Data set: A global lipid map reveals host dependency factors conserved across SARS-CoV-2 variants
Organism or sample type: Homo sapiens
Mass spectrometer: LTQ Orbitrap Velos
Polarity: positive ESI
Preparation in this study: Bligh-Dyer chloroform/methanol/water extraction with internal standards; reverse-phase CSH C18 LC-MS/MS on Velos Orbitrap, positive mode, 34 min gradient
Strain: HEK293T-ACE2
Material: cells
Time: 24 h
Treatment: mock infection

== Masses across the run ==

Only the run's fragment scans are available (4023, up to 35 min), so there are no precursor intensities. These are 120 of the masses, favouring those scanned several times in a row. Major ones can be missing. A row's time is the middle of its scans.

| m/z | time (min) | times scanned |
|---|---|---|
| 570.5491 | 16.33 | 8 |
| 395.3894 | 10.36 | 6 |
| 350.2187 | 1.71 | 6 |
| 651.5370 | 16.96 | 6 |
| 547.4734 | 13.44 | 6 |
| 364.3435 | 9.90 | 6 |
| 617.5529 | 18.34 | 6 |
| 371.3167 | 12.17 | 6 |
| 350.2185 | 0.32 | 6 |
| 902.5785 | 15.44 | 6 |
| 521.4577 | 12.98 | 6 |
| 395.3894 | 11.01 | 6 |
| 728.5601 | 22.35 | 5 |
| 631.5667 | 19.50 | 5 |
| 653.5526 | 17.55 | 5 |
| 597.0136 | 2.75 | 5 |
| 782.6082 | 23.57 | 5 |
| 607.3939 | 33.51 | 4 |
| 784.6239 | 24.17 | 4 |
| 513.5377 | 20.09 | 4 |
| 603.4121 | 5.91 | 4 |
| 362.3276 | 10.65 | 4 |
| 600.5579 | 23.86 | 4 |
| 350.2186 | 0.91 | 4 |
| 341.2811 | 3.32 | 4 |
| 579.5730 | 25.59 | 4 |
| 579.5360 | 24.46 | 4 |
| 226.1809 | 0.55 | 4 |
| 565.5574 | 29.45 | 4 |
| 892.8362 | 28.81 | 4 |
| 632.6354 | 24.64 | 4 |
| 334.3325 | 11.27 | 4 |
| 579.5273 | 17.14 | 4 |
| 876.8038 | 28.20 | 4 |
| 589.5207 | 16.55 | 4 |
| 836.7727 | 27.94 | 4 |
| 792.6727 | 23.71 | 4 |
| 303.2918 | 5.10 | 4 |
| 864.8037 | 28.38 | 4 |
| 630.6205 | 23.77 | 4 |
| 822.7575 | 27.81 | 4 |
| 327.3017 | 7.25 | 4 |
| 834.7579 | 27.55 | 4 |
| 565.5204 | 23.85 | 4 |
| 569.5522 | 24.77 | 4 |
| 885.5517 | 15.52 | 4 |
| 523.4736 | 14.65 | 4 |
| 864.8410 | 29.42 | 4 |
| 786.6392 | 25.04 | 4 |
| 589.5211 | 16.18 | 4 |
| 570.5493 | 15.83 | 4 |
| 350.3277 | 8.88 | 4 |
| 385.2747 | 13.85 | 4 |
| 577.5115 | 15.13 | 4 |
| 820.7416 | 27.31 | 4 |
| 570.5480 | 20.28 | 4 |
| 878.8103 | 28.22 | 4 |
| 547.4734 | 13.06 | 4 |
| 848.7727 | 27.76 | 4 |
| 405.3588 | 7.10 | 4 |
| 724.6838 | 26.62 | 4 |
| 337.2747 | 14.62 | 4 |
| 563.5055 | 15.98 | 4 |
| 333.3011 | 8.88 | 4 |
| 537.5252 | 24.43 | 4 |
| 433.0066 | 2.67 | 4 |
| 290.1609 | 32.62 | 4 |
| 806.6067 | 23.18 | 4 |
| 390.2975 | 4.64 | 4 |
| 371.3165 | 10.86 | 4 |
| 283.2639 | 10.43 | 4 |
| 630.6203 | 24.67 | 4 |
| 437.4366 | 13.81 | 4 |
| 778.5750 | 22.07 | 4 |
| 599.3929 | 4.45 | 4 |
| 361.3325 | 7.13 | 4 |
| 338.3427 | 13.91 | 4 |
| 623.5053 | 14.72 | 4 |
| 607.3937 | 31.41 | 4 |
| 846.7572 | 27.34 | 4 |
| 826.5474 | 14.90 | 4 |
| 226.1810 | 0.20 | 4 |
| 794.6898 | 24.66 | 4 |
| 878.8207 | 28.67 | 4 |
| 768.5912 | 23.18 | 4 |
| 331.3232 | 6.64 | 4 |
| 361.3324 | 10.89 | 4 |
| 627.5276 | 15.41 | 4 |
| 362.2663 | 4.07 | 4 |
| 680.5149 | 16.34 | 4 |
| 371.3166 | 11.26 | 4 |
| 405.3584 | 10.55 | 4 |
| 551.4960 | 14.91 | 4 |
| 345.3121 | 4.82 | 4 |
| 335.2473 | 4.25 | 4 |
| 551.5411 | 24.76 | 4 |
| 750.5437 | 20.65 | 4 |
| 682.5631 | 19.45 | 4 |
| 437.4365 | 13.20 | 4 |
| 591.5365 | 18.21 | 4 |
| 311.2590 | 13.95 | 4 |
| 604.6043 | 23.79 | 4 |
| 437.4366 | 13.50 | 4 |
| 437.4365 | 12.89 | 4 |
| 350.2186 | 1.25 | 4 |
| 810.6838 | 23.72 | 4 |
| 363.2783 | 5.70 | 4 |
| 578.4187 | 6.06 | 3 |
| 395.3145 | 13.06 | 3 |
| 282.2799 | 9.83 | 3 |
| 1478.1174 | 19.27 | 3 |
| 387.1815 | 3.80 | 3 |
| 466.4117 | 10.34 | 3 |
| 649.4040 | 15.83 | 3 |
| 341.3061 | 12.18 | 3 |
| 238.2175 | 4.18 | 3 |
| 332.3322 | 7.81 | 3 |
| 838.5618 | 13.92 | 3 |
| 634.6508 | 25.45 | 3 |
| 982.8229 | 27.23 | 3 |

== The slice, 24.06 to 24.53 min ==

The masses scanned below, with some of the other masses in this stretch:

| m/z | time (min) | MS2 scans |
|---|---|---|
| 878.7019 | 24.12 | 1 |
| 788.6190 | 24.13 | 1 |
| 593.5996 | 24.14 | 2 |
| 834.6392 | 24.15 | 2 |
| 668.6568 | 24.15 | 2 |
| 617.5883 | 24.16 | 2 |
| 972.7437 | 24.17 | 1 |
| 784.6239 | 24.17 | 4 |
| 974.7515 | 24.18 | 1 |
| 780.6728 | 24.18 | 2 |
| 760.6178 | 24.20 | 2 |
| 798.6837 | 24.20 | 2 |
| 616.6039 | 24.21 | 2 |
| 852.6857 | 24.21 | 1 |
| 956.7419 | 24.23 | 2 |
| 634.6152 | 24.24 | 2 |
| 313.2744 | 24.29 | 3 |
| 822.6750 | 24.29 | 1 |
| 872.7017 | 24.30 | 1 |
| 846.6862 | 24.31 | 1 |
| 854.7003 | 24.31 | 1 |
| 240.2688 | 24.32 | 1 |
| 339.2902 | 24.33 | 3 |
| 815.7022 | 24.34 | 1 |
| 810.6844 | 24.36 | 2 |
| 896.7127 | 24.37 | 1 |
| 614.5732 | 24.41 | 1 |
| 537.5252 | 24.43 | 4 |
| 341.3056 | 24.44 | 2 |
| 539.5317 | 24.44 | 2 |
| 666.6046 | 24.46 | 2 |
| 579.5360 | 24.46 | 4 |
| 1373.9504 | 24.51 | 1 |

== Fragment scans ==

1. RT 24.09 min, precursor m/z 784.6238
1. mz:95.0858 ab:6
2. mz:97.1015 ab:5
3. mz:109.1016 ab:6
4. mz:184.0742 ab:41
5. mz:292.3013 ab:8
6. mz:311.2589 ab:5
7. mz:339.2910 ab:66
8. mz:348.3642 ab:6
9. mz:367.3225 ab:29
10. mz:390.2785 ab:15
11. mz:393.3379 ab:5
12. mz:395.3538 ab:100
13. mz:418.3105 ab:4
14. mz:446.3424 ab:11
Lipid PE O-40:3 (C45H86NO7P, [M+H]+); chains and positions are not fixed.
Peaks:
  446.3424 C24H49NO4P+
  395.3538 C25H47O3+
  393.3379 C25H45O3+
  367.3225 C23H43O3+
  348.3642 C24H46N+
  339.2910 C21H39O3+
  311.2589 C19H35O3+
  292.3013 C20H38N+
  184.0742 C5H15NO4P+
  109.1016 C8H13+
  97.1015 C7H13+
  95.0858 C7H11+

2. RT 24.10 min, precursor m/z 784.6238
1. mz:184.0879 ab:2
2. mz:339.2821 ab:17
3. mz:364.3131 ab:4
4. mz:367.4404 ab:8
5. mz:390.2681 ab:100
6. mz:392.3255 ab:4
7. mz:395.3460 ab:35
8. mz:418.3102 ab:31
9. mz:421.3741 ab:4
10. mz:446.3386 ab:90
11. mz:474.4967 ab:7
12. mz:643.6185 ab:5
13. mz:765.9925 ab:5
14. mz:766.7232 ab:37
A weak lead: PE O-40:3, C45H86NO7P, [M+H]+.
Peaks:
  643.6185 C40H84O3P+
  446.3386 C24H49NO4P+

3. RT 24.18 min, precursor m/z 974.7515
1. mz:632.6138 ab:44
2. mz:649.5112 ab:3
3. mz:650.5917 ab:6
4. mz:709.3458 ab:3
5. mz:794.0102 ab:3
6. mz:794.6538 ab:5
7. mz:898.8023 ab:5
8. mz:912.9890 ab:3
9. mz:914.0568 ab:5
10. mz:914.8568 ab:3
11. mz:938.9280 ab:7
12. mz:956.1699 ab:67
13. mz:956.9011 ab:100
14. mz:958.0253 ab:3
Best ion formula, uncertain: C54H104NO13+. A better scan would help confirm this. Much of the strong signal is not assigned to this ion.

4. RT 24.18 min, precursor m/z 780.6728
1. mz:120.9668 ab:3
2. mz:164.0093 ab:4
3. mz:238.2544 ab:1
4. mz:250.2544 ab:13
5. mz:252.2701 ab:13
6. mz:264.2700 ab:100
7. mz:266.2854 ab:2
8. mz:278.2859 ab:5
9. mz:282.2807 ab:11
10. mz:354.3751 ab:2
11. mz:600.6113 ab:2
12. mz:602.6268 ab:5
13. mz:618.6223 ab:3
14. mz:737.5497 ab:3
The ion is C47H90NO7+. Likely class: Sphingolipids.
Peaks:
  602.6268 C41H80NO+
  282.2807 C18H36NO+
  278.2859 C19H36N+
  264.2700 C18H34N+
  252.2701 C17H34N+
  250.2544 C17H32N+

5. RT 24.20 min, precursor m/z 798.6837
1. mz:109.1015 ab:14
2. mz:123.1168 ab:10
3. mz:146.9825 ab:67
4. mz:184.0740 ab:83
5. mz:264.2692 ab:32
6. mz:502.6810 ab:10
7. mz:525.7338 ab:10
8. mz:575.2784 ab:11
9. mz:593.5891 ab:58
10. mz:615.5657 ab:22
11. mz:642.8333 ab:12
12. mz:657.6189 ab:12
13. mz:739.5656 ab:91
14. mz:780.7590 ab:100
HexCer 18:1;O2/23:0, C47H91NO8, [M+H]+; hexosylceramide by its class-specific fragments.
Peaks:
  657.6189 C44H81O3+
  593.5891 C39H77O3+
  264.2692 C18H34N+
  123.1168 C9H15+
  109.1015 C8H13+

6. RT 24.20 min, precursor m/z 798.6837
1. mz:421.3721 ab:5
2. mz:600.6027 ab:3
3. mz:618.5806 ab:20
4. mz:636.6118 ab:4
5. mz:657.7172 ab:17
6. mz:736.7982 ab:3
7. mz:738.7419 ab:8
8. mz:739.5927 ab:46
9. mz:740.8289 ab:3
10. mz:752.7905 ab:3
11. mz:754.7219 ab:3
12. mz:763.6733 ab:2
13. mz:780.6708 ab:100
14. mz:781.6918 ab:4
A weak lead: HexCer 41:1;O2, C47H91NO8, [M+H]+.
Peaks:
  780.6708 C47H90NO7+ loss of H2O
  636.6118 C44H78NO+
  618.5806 C40H76NO3+

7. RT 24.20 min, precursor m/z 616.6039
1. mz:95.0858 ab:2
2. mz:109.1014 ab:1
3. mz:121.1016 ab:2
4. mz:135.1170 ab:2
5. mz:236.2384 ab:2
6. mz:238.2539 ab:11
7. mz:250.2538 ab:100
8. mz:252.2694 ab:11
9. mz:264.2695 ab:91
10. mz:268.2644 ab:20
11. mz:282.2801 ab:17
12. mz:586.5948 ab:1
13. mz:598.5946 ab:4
Fragments are those of a ceramide. Mass fits Cer 41:2;O2, C41H79NO3, as [M+H-H2O]+.
Peaks:
  282.2801 C18H36NO+
  268.2644 C17H34NO+
  264.2695 C18H34N+
  252.2694 C17H34N+
  250.2538 C17H32N+
  238.2539 C16H32N+

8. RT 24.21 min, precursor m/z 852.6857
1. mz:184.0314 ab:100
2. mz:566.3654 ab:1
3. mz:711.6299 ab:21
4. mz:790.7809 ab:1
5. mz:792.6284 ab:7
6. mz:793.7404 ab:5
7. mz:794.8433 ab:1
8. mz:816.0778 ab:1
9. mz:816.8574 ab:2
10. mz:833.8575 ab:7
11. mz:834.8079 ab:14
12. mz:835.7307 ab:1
Best ion formula, uncertain: C50H95NO7P+.
Peaks:
  792.6284 C47H87NO6P+ loss of C3H8O
  711.6299 C47H83O4+

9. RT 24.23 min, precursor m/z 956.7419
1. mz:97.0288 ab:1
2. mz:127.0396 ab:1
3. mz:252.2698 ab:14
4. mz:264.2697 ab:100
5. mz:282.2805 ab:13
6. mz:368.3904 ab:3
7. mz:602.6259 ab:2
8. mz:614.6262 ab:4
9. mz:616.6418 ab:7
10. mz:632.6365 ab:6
A weak lead: Hex2Cer 42:1;O2, C54H103NO13, [M+H-H2O]+.
Peaks:
  632.6365 C42H82NO2+
  616.6418 C42H82NO+
  282.2805 C18H36NO+
  264.2697 C18H34N+
  252.2698 C17H34N+

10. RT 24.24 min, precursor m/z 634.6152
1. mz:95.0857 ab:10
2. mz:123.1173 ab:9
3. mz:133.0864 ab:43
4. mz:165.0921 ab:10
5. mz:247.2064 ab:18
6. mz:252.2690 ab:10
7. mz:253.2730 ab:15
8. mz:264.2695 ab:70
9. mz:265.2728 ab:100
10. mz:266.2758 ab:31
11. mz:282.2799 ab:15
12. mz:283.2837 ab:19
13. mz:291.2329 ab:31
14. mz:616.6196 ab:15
Comes out with scan 7, and together they fit one molecule, C41H79NO3, as [M+H-H2O]+ there and [M+H]+ here. [M+H]+ of Cer 18:1;O2/23:1, C41H79NO3 (rule-based lipid annotation).
Peaks:
  291.2329 C19H31O2+
  282.2799 C18H36NO+
  264.2695 C18H34N+
  252.2690 C17H34N+
  247.2064 C17H27O+
  165.0921 C10H13O2+
  123.1173 C9H15+
  95.0857 C7H11+

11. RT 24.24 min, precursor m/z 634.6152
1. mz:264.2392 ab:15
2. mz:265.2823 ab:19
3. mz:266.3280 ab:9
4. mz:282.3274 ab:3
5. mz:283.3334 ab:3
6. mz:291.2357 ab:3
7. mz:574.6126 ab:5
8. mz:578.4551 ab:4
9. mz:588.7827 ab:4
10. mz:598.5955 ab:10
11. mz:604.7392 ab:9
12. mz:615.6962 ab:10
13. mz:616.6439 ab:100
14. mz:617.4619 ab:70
Appears at about the same time as scan 7, and the two masses fit one molecule, C41H79NO3, as [M+H-H2O]+ there and [M+H]+ here. That would make the ion C41H80NO3+.

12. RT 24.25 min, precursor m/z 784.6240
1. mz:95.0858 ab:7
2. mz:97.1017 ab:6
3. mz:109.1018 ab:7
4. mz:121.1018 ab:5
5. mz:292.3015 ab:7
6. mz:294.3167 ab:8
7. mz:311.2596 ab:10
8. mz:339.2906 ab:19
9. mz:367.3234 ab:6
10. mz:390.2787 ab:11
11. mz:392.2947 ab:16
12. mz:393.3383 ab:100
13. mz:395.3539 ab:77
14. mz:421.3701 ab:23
The ion is C45H87NO7P+. Likely class: Glycerophospholipids.
Peaks:
  421.3701 C27H49O3+
  395.3539 C25H47O3+
  393.3383 C25H45O3+
  367.3234 C23H43O3+
  339.2906 C21H39O3+
  311.2596 C19H35O3+
  294.3167 C20H40N+
  292.3015 C20H38N+
  121.1018 C9H13+
  109.1018 C8H13+
  97.1017 C7H13+
  95.0858 C7H11+

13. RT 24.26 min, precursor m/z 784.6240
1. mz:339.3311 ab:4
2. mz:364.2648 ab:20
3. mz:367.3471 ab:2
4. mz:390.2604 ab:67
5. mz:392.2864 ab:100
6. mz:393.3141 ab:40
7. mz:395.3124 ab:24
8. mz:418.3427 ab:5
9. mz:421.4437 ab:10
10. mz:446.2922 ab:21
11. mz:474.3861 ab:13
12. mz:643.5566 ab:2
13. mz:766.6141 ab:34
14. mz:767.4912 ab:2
Likely the lipid PE 40:1 (C45H88NO8P, [M+H-H2O]+).
Peaks:
  766.6141 C45H85NO6P+ loss of H2O
  421.4437 C29H57O+

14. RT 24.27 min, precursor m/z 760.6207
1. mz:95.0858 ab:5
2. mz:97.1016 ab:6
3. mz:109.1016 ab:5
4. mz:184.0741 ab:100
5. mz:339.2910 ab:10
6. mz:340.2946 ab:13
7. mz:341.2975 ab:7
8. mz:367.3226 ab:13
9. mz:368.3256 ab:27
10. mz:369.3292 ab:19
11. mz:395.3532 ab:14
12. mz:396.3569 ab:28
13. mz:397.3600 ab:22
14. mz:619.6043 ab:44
The ion is C43H87NO7P+. Likely class: Glycerophospholipids.
Peaks:
  619.6043 C41H79O3+
  395.3532 C25H47O3+
  367.3226 C23H43O3+
  339.2910 C21H39O3+
  184.0741 C5H15NO4P+
  109.1016 C8H13+
  97.1016 C7H13+
  95.0858 C7H11+

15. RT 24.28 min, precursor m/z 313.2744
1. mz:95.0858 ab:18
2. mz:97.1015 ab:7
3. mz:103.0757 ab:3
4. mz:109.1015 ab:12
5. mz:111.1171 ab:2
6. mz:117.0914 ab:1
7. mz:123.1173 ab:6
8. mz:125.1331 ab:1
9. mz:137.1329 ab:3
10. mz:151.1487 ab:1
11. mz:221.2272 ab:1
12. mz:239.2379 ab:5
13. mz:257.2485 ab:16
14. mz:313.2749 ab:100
A weak lead: MG 16:0, C19H38O4, [M+H-H2O]+.
Peaks:
  313.2749 C19H37O3+ (precursor)
  257.2485 C16H33O2+ loss of C3H4O
  239.2379 C16H31O+ loss of C3H6O2
  221.2272 C16H29+ loss of C3H8O3
  151.1487 C11H19+
  137.1329 C10H17+
  125.1331 C9H17+
  123.1173 C9H15+
  117.0914 C6H13O2+
  111.1171 C8H15+
  109.1015 C8H13+
  103.0757 C5H11O2+
  97.1015 C7H13+
  95.0858 C7H11+

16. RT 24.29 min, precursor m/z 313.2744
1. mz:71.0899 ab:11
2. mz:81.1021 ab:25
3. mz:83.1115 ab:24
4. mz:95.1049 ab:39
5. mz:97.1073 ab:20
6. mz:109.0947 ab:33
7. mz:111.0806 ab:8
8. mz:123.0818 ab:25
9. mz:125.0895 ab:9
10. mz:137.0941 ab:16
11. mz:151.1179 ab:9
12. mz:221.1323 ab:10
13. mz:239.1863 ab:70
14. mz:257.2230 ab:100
Best ion formula, uncertain: C19H37O3+. Much of the strong signal is not assigned to this ion.

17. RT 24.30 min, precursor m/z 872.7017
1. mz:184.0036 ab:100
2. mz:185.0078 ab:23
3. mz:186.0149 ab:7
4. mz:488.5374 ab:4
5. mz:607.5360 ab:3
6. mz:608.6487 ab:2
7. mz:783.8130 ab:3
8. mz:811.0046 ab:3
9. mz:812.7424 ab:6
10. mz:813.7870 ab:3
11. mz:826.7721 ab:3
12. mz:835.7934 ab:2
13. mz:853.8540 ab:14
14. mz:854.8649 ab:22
A weak lead: PC 42:2, C50H96NO8P, [M+H]+. The selected precursor is its M+2 isotope peak.

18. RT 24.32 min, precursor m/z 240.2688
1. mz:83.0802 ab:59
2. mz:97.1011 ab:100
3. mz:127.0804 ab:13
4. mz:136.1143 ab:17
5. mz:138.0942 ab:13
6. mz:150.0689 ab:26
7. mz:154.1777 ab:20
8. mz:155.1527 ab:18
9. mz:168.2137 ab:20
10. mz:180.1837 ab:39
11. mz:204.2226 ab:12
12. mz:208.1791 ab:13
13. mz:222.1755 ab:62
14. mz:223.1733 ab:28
Best ion formula, uncertain: C16H34N+. Much of the strong signal is not assigned to this ion.

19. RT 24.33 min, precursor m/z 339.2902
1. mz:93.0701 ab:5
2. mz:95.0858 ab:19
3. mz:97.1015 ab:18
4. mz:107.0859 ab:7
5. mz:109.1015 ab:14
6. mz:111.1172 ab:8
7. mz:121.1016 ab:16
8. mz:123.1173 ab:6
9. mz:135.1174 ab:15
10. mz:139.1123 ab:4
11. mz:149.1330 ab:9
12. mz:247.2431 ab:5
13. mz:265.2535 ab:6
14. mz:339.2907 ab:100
C21H39O3+; most likely C21H40O4 as [M+H-H2O]+. No structure assigned.
Peaks:
  339.2907 C21H39O3+ (precursor)
  265.2535 C18H33O+ loss of C3H6O2
  247.2431 C18H31+ loss of C3H8O3
  149.1330 C11H17+
  139.1123 C9H15O+
  135.1174 C10H15+
  123.1173 C9H15+
  121.1016 C9H13+
  111.1172 C8H15+
  109.1015 C8H13+
  107.0859 C8H11+
  97.1015 C7H13+
  95.0858 C7H11+
  93.0701 C7H9+

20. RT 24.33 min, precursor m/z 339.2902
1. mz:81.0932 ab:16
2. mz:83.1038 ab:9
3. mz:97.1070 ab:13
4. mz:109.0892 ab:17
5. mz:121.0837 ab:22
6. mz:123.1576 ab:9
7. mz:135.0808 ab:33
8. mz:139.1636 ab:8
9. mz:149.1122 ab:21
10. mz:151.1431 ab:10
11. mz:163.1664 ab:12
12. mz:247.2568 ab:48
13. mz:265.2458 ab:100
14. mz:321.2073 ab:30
The ion is C21H39O3+. A better scan would help confirm this. Much of the strong signal is not assigned to this ion.

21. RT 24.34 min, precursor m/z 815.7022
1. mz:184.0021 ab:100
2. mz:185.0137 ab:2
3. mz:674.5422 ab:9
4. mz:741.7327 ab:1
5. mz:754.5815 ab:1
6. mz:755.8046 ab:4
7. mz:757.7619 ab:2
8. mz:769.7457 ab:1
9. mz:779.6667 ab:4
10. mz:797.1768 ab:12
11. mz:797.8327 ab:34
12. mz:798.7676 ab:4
A weak lead: SM 42:1;O2, C47H95N2O6P, [M+H]+.
Peaks:
  184.0021 C3H7NO6P+

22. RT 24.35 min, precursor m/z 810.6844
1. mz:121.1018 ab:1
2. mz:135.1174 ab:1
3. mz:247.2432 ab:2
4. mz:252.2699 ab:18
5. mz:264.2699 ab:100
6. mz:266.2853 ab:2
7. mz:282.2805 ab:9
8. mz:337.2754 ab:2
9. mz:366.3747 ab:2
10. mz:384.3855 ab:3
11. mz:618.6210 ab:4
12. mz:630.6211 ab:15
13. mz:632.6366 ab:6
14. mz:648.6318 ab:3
Fragments are those of a hexosylceramide. Mass fits HexCer 18:1;O2/24:1, C48H91NO8, as [M+H]+.
Peaks:
  632.6366 C42H82NO2+
  630.6211 C42H80NO2+
  282.2805 C18H36NO+
  264.2699 C18H34N+
  252.2699 C17H34N+

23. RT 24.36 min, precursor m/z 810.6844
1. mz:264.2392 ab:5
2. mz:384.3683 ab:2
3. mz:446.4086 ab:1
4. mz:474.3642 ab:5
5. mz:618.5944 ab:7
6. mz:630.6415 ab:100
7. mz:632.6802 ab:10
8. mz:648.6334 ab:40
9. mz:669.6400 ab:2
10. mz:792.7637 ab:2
Best ion formula, uncertain: C48H92NO8+. A better scan would help confirm this.

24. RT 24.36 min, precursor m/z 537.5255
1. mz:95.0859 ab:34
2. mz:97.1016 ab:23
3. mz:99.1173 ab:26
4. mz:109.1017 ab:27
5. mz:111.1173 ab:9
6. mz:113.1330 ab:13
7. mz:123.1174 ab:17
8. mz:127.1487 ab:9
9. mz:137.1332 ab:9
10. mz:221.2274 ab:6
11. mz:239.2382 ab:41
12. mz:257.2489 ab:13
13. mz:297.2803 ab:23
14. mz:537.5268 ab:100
Tentative formulas, best first: C35H69O3+ 0.72. If right, neutral C35H68O3, [M+H]+. Assuming C35H69O3+: assigned product ions: 297.2803 C19H37O2+, 257.2489 C16H33O2+, 239.2382 C16H31O+, 221.2274 C16H29+, 137.1332 C10H17+, 127.1487 C9H19+, 123.1174 C9H15+, 113.1330 C8H17+, 111.1173 C8H15+, 109.1017 C8H13+, 99.1173 C7H15+, 97.1016 C7H13+, 95.0859 C7H11+.

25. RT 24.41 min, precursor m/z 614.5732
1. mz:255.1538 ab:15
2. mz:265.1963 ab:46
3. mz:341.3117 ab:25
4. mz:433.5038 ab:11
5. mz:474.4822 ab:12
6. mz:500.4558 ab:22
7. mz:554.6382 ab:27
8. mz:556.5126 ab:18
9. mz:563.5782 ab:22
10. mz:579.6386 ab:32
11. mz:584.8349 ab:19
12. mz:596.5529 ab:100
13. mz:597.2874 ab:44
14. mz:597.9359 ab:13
Best ion formula, uncertain: C37H76NO5+.

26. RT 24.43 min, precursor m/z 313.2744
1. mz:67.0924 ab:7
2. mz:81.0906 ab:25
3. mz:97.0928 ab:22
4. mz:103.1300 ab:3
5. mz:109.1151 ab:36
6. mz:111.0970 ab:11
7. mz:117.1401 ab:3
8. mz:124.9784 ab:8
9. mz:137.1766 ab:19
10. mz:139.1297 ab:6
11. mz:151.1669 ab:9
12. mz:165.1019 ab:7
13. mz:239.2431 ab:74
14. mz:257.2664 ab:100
Best ion formula, uncertain: C19H37O3+. A better scan would help confirm this. Much of the strong signal is not assigned to this ion.

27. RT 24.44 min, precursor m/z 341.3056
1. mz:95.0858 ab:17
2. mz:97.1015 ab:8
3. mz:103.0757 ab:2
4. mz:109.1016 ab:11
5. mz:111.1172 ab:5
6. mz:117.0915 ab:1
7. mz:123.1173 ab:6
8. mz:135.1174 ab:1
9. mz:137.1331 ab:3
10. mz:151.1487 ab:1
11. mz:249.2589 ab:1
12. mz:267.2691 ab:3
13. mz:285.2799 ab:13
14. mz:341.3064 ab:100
Best ion formula, uncertain: C21H41O3+. May be an in-source fragment.
Peaks:
  341.3064 C21H41O3+ (precursor)
  285.2799 C18H37O2+ loss of C3H4O
  267.2691 C18H35O+ loss of C3H6O2
  249.2589 C18H33+ loss of C3H8O3
  151.1487 C11H19+
  137.1331 C10H17+
  135.1174 C10H15+
  123.1173 C9H15+
  117.0915 C6H13O2+
  111.1172 C8H15+
  109.1016 C8H13+
  103.0757 C5H11O2+
  97.1015 C7H13+
  95.0858 C7H11+

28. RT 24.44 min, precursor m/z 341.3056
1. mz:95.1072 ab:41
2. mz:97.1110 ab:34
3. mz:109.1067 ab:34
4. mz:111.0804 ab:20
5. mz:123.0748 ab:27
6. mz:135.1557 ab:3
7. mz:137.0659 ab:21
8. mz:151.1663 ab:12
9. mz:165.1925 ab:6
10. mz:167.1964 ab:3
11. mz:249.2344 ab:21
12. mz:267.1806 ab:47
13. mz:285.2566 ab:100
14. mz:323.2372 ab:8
Best ion formula, uncertain: C21H41O3+. May be an in-source fragment. Much of the strong signal is not assigned to this ion.

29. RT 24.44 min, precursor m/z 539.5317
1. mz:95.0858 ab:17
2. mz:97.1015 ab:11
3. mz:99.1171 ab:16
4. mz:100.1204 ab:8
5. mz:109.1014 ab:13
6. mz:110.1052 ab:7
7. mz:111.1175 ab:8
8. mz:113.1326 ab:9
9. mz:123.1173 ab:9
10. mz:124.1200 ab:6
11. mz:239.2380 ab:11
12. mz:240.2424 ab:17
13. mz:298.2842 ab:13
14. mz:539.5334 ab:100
Small ions: 123.1173 C9H15+, 113.1326 C8H17+, 111.1175 C8H15+, 109.1014 C8H13+, 99.1171 C7H15+, 97.1015 C7H13+, 95.0858 C7H11+.

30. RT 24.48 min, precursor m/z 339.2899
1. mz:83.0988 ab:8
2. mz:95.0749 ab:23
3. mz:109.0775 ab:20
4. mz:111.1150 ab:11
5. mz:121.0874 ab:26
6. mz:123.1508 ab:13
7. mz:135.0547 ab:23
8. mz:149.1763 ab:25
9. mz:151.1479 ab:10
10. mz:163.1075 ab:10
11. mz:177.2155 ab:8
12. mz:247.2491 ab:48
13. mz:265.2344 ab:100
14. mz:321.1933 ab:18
Best ion formula, uncertain: C21H39O3+. Much of the strong signal is not assigned to this ion.

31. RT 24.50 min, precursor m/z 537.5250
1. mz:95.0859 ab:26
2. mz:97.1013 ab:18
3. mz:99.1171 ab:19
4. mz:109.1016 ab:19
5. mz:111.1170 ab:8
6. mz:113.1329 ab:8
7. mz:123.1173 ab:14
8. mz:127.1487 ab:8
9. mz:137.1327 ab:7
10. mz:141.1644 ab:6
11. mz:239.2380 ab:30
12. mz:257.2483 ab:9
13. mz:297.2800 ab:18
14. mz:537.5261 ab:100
Tentative formulas, best first: C35H69O3+ 0.79. If right, neutral C35H68O3, [M+H]+. Assuming C35H69O3+: assigned ions: 297.2800 C19H37O2+, 257.2483 C16H33O2+, 239.2380 C16H31O+, 141.1644 C10H21+, 137.1327 C10H17+, 127.1487 C9H19+, 123.1173 C9H15+, 113.1329 C8H17+, 111.1170 C8H15+, 109.1016 C8H13+, 99.1171 C7H15+, 97.1013 C7H13+, 95.0859 C7H11+.

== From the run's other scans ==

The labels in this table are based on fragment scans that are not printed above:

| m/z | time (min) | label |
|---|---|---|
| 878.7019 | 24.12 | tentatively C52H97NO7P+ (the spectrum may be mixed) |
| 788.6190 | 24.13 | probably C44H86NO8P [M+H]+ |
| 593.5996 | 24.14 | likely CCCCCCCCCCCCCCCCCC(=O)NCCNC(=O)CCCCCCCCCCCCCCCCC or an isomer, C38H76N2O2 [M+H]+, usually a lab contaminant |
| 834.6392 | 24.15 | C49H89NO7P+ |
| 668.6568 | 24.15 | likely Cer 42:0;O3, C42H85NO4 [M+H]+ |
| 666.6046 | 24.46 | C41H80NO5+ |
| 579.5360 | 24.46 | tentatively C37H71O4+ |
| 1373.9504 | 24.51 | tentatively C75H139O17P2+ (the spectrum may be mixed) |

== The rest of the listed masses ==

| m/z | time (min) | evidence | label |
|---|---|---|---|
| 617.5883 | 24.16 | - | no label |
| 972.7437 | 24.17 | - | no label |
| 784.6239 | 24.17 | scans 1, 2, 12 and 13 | PE O-40:3, C45H86NO7P [M+H]+ |
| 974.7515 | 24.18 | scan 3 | tentatively C54H104NO13+ (the spectrum may be mixed) |
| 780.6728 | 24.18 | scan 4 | C47H90NO7+ |
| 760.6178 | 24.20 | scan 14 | C43H87NO7P+ |
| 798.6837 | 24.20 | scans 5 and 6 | HexCer 18:1;O2/23:0, C47H91NO8 [M+H]+ |
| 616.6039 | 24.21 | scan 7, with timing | probably [M+H-H2O]+ of the molecule that gives 634.6152 (Cer 18:1;O2/23:1) |
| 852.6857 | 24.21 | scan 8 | tentatively C50H95NO7P+ |
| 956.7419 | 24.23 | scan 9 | tentatively Hex2Cer 42:1;O2, C54H103NO13 [M+H-H2O]+ |
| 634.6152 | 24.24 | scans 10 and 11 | Cer 18:1;O2/23:1, C41H79NO3 [M+H]+ |
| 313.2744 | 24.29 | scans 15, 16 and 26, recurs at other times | tentatively MG 16:0, C19H38O4 [M+H-H2O]+ (perhaps background, or a peak's tail) |
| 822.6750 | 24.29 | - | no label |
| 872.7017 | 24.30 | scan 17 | perhaps an isotope peak of C50H97NO8P+ |
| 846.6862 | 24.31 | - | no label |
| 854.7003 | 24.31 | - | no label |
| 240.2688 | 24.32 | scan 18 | tentatively C16H34N+ (the spectrum may be mixed) |
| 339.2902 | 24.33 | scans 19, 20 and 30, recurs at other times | probably C21H40O4 [M+H-H2O]+ (perhaps background, or a peak's tail) |
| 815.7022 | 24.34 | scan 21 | tentatively SM 42:1;O2, C47H95N2O6P [M+H]+ |
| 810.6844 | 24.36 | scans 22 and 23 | HexCer 18:1;O2/24:1, C48H91NO8 [M+H]+ |
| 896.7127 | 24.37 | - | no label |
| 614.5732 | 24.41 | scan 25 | tentatively C37H76NO5+ |
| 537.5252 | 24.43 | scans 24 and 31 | no label |
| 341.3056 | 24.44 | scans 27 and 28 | tentatively C21H41O3+ |
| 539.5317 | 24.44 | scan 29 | no label |

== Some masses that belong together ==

- At 24.24 min, 2 masses probably come from one molecule, Cer 18:1;O2/23:1 (C41H79NO3): 634.6152 [M+H]+ and 616.6039 [M+H-H2O]+.